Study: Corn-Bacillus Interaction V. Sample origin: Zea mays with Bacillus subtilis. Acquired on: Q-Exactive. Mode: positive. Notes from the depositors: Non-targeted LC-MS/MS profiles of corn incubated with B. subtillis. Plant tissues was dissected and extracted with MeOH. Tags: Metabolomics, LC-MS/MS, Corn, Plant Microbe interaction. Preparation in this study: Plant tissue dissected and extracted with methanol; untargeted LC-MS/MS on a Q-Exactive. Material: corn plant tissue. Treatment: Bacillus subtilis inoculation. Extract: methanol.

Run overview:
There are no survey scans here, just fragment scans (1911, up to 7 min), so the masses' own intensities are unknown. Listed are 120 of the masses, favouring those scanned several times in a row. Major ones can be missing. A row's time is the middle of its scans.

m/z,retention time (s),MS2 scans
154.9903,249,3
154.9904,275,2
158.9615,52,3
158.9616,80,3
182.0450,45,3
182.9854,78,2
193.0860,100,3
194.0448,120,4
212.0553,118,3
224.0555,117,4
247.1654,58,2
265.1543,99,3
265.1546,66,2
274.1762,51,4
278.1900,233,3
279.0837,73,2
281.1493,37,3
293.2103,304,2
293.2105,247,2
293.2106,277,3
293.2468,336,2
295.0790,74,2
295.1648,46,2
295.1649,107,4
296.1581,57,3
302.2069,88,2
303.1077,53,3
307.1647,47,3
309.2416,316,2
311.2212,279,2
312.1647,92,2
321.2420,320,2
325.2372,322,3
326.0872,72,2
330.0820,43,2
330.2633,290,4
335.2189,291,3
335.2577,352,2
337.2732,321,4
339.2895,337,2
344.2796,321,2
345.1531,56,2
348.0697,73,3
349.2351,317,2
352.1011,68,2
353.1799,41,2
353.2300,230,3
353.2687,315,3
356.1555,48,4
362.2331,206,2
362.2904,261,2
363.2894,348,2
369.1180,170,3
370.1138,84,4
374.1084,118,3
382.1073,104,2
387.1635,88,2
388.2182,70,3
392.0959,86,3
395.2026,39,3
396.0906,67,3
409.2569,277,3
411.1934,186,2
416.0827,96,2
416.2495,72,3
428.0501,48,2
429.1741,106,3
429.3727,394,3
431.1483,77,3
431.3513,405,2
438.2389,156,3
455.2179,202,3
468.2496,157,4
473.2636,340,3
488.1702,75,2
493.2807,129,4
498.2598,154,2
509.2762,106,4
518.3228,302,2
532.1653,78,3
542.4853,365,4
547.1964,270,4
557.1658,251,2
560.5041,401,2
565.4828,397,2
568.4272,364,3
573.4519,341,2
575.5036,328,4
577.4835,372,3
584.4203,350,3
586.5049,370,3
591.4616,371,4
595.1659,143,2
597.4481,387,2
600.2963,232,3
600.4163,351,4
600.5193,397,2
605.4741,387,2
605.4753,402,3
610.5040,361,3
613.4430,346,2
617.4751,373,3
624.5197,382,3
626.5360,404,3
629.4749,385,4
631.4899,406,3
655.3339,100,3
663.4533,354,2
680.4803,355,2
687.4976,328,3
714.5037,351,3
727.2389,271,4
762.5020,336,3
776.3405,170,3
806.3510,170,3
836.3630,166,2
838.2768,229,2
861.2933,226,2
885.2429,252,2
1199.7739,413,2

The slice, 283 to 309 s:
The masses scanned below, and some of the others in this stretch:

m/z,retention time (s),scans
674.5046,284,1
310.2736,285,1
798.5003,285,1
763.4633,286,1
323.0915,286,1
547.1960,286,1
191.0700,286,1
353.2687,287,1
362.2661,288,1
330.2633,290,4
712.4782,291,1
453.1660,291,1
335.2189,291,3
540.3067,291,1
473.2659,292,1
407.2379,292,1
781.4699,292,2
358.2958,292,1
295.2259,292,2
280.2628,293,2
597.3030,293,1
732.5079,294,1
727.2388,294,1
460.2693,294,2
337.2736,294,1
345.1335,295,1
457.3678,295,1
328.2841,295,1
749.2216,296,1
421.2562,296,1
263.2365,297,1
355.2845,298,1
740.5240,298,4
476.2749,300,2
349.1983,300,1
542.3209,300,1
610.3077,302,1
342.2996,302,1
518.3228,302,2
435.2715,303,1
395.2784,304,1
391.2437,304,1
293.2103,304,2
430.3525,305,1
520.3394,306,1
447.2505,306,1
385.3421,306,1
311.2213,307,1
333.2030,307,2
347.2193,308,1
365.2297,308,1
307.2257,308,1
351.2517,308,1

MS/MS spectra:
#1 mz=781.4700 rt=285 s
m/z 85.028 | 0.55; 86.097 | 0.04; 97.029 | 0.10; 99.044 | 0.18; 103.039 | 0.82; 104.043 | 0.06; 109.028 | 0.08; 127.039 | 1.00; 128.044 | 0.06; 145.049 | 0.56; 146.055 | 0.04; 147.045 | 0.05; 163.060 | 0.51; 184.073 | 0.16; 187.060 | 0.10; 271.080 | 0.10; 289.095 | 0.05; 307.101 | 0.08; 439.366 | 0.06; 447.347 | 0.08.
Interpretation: Ion formula probably C42H69O13+. Another ion of the same compound would help confirm this. Confidence 0.78.

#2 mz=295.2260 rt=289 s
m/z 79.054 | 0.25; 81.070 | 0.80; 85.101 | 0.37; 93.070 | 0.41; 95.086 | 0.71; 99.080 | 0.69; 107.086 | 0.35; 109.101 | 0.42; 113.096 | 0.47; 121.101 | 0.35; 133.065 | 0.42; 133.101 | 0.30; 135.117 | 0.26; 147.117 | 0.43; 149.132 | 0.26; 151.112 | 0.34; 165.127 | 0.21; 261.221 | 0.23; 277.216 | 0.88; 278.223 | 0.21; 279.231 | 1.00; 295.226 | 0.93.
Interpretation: Losses from the precursor: H2O to 277.216. The ion is C18H31O3+. Confidence 1.00.

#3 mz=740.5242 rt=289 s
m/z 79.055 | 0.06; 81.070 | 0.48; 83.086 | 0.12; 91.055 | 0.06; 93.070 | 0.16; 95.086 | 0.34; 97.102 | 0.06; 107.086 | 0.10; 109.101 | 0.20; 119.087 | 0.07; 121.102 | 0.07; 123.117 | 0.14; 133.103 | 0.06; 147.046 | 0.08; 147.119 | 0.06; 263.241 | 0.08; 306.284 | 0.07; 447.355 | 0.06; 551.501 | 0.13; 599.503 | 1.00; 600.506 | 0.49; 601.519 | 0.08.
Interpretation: PE 36:4, C41H74NO8P, [M+H]+; phosphatidylethanolamine by its class-specific fragments. Only the total of carbons and double bonds is known.

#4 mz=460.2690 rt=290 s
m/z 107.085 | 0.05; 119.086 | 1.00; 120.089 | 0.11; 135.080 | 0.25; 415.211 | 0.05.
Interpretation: C26H38NO6+; most likely C26H34O6 as [M+NH4]+. No structure assigned. A better scan would help confirm this. Confidence 0.71.

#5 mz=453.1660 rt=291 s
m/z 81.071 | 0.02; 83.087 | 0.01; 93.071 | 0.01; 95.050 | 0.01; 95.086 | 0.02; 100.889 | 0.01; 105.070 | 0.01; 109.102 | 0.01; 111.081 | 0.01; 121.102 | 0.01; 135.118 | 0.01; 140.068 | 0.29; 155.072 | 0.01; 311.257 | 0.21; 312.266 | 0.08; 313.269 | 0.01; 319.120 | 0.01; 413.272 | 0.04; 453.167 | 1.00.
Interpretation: Ion formula probably C24H30KO6+. A better scan would help confirm this.

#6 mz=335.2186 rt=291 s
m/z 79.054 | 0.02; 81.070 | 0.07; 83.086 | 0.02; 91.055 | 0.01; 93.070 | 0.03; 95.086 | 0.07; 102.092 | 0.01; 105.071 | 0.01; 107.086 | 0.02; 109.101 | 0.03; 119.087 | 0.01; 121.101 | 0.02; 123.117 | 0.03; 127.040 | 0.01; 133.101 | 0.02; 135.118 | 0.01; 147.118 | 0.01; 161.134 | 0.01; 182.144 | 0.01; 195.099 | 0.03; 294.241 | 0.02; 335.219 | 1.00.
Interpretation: Assigned ions: 95.086 C7H11+, 81.070 C6H9+. C18H32NaO4+; most likely C18H32O4 as [M+Na]+. No structure assigned. Confidence 0.88.

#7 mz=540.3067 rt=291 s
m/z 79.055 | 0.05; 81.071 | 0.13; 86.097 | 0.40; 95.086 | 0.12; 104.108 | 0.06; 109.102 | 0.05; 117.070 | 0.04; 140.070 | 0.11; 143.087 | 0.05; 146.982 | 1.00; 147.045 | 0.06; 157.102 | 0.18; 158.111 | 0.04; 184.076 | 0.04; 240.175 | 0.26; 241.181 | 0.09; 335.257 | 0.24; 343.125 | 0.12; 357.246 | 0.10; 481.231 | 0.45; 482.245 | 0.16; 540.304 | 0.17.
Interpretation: Losses from the precursor: C3H9N to 481.231. Peaks explained: 481.231 C23H39NaO7P+, 146.982 C2H5NaO4P+, 86.097 C5H12N+. A weak lead: LPC 18:3, C26H48NO7P, [M+Na]+. Confidence 0.61.

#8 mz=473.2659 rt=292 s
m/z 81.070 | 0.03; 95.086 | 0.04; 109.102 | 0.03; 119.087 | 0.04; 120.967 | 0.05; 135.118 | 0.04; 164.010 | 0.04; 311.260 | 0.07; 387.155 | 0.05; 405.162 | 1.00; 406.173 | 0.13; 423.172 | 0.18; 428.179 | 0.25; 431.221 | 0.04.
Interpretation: Ion formula probably C22H43NaO7P+. Another ion of the same compound would help confirm this. Some main peaks are unassigned, so the spectrum may be mixed.

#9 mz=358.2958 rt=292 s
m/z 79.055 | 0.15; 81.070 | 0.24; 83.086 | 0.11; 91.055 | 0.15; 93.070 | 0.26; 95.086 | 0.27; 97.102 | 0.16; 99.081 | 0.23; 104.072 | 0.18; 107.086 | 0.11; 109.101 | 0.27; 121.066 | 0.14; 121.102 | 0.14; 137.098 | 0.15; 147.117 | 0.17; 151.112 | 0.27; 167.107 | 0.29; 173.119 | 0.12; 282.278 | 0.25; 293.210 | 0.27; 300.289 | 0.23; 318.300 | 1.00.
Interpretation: Ion formula probably C20H40NO4+. A better scan would help confirm this. Confidence 0.86.

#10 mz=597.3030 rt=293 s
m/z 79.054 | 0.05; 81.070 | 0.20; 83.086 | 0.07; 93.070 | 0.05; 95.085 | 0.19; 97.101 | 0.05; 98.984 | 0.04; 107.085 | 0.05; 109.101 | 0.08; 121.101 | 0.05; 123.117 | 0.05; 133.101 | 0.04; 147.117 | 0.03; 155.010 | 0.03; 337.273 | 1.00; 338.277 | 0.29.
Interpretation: A weak lead: LPI 18:2, C27H49O12P, [M+H]+. Confidence 0.65.

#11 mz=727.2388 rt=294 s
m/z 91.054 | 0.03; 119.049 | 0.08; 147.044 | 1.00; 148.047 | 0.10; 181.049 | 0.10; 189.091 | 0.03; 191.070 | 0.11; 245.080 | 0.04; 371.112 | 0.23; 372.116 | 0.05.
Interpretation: Assigned product ions: 371.112 C20H19O7+, 245.080 C14H13O4+, 191.070 C11H11O3+, 181.049 C9H9O4+, 147.044 C9H7O2+, 119.049 C8H7O+. Ion formula probably C40H39O13+. Confidence 0.77.

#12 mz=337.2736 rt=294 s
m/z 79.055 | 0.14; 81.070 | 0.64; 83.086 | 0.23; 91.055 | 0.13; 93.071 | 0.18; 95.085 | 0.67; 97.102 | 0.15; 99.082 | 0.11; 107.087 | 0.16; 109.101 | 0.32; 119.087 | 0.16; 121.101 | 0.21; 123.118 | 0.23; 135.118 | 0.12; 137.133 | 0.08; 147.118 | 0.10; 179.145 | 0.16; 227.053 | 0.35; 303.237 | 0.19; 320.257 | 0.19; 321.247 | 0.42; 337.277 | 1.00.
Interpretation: Ion formula probably C21H37O3+. A better scan would help confirm this. Confidence 0.84.

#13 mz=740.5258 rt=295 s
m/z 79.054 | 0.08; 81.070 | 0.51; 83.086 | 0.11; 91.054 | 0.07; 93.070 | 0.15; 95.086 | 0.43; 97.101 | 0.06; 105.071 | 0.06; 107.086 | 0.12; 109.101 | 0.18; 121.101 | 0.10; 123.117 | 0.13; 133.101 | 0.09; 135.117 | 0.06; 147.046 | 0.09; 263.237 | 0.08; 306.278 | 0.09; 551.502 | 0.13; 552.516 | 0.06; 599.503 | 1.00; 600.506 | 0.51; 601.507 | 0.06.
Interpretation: Level 3: PE 36:4 | C41H74NO8P | [M+H]+. Only the total of carbons and double bonds is known.

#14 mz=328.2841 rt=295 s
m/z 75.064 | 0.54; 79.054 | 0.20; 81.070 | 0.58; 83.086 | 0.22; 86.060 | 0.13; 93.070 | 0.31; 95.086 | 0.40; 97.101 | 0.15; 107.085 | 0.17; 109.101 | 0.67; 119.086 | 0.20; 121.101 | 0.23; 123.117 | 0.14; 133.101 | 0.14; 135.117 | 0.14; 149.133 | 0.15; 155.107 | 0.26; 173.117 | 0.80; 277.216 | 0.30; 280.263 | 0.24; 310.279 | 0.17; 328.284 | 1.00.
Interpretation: The ion is C19H38NO3+. A better scan would help confirm this. Confidence 0.97.

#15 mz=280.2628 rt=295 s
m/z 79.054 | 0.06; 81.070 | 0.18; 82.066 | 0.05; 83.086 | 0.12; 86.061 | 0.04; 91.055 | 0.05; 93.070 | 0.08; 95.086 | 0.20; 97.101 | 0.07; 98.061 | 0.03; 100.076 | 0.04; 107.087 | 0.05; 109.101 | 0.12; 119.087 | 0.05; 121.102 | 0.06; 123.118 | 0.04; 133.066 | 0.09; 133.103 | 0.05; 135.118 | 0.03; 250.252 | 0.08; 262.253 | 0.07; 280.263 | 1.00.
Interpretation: Assigned product ions: 109.101 C8H13+, 95.086 C7H11+, 81.070 C6H9+. The ion is C18H34NO+. Confidence 0.99.

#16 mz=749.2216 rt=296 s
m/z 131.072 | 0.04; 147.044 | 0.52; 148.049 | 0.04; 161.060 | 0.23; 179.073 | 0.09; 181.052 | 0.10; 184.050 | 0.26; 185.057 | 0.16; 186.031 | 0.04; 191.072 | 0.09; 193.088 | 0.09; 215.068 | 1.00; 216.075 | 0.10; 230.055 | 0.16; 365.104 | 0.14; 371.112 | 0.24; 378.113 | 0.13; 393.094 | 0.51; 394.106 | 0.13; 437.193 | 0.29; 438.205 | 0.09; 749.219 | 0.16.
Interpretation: C40H38NaO13+; most likely C40H38O13 as [M+Na]+. No structure assigned. Confidence 0.80.

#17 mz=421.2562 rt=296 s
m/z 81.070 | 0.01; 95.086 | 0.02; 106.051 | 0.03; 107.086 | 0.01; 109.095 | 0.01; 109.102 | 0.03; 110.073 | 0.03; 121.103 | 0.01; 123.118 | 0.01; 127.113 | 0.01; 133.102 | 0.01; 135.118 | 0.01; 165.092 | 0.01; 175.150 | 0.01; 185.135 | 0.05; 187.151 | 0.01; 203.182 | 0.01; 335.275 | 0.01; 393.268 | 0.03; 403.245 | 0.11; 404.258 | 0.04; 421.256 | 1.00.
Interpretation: Losses from the precursor: H2O to 403.245. Ion formula probably C24H37O6+. A better scan would help confirm this. Confidence 0.76.

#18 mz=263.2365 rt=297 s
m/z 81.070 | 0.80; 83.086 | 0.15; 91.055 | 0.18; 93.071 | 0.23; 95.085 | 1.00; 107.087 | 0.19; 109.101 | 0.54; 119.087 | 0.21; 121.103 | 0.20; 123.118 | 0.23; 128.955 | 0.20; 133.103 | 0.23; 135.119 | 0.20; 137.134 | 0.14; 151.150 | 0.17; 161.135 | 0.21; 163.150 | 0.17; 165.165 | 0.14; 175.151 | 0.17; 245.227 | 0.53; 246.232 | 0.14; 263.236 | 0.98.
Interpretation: Losses from the precursor: H2O to 245.227. The ion is C18H31O+. A better scan would help confirm this. Confidence 0.97.

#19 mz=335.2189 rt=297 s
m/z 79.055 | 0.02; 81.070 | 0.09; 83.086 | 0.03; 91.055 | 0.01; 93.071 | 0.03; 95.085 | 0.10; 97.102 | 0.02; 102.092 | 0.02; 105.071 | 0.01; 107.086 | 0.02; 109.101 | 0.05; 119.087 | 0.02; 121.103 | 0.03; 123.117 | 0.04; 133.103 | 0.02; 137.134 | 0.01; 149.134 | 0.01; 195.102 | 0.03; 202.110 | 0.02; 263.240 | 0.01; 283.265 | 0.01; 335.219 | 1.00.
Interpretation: C18H32NaO4+; most likely C18H32O4 as [M+Na]+. No structure assigned. Confidence 0.87.

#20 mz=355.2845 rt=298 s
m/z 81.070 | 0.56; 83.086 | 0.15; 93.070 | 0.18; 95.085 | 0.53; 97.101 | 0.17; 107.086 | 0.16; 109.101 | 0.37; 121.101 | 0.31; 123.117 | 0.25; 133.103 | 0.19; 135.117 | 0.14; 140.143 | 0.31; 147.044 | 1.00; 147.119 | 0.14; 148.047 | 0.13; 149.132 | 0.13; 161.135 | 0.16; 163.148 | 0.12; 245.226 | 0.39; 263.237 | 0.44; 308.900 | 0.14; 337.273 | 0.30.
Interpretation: Losses from the precursor: H2O to 337.273. Assigned product ions: 263.237 C18H31O+, 245.226 C18H29+, 95.085 C7H11+, 81.070 C6H9+. The ion is C21H39O4+. Confidence 1.00. Class: Fatty Acyls.

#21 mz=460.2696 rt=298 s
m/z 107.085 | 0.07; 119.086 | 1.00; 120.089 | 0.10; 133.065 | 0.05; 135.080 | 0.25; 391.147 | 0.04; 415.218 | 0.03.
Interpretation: C26H38NO6+; most likely C26H34O6 as [M+NH4]+. No structure assigned. A better scan would help confirm this. Confidence 0.75.

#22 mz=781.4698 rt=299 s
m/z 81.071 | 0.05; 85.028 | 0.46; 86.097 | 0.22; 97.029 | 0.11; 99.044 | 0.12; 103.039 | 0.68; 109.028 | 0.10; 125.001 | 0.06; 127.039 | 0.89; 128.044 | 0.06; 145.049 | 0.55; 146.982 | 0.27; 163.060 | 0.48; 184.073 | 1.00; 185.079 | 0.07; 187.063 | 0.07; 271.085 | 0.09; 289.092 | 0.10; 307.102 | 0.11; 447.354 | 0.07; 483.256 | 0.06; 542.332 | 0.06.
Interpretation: By mass alone: 103.039 C4H7O3+, 97.029 C5H5O2+, 86.097 C5H12N+, 85.028 C4H5O2+.

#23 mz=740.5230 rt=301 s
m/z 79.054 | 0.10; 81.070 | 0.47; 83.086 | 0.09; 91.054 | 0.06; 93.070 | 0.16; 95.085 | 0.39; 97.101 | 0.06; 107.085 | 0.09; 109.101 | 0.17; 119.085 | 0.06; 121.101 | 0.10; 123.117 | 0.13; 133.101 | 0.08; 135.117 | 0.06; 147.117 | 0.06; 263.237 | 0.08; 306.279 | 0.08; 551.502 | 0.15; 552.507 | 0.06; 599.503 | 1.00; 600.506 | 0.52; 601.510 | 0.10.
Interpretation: PE 36:4, C41H74NO8P, [M+H]+; phosphatidylethanolamine by its class-specific fragments.

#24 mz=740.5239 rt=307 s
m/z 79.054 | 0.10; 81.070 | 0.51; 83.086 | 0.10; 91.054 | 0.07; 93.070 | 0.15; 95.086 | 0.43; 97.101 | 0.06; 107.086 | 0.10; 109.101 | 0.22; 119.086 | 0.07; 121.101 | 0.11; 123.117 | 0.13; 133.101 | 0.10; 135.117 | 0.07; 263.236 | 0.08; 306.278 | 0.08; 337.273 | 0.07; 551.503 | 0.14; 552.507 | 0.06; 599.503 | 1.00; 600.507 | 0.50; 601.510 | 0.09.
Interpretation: Assigned product ions: 599.503 C39H67O4+, 109.101 C8H13+, 95.086 C7H11+, 81.070 C6H9+. Fragments are those of a phosphatidylethanolamine. Mass fits PE 36:4, C41H74NO8P, as [M+H]+.

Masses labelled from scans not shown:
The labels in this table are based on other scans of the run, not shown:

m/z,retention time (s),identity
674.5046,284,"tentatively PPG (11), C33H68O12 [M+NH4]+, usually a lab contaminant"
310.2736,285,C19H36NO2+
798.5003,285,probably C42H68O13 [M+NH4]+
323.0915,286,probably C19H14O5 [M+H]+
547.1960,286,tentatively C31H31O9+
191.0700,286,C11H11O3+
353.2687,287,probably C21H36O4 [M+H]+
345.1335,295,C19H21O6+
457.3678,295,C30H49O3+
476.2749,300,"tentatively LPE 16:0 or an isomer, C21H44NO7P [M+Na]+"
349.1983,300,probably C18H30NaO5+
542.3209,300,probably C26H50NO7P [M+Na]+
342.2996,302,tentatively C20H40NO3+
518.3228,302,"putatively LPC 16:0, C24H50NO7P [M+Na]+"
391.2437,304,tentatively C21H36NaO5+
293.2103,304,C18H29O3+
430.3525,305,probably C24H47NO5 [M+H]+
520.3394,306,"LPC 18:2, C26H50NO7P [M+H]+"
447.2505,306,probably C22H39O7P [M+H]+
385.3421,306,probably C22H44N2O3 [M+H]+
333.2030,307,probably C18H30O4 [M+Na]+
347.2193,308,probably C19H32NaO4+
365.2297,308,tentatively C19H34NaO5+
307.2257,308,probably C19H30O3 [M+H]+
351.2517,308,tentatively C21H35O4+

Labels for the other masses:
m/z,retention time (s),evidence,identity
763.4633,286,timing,probably [M+H-H2O]+ of the molecule that gives 798.5003 (C42H68O13)
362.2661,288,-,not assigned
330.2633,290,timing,probably [M+NH4]+ of the molecule that gives 335.2189 (C18H32O4)
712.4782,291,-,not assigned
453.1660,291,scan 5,tentatively C24H30KO6+
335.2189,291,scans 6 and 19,probably C18H32O4 [M+Na]+
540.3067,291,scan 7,"tentatively LPC 18:3, C26H48NO7P [M+Na]+"
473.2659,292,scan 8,tentatively C22H43NaO7P+ (the spectrum may be mixed)
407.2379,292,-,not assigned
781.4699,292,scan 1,tentatively C42H69O13+
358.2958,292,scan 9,tentatively C20H40NO4+
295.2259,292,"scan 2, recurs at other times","C18H31O3+ (perhaps background, or a peak's tail)"
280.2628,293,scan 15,C18H34NO+
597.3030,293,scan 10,"tentatively LPI 18:2, C27H49O12P [M+H]+"
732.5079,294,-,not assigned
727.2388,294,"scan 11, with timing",probably [M+H]+ of the molecule that gives 749.2216 (C40H38O13)
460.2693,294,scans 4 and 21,probably C26H34O6 [M+NH4]+
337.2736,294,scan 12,tentatively C21H37O3+
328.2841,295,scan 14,probably C19H38NO3+
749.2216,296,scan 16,probably C40H38O13 [M+Na]+
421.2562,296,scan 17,tentatively C24H37O6+
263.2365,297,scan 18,probably C18H31O+
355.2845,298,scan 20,C21H39O4+
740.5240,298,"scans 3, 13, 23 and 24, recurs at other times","PE 36:4, C41H74NO8P [M+H]+ (perhaps background, or a peak's tail)"
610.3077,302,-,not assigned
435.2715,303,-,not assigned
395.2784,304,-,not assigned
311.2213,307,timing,probably [M+H]+ of the molecule that gives 333.2030 (C18H30O4)

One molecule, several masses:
- At 285 s, 2 masses probably come from one molecule, C42H68O13: 798.5003 [M+NH4]+ and 763.4633 [M+H-H2O]+.
- At 291 s, 2 masses probably come from one molecule, C18H32O4: 335.2189 [M+Na]+ and 330.2633 [M+NH4]+.
- At 296 s, 2 masses probably come from one molecule, C40H38O13: 749.2216 [M+Na]+ and 727.2388 [M+H]+.
- At 307 s, 2 masses probably come from one molecule, C18H30O4: 333.2030 [M+Na]+ and 311.2213 [M+H]+.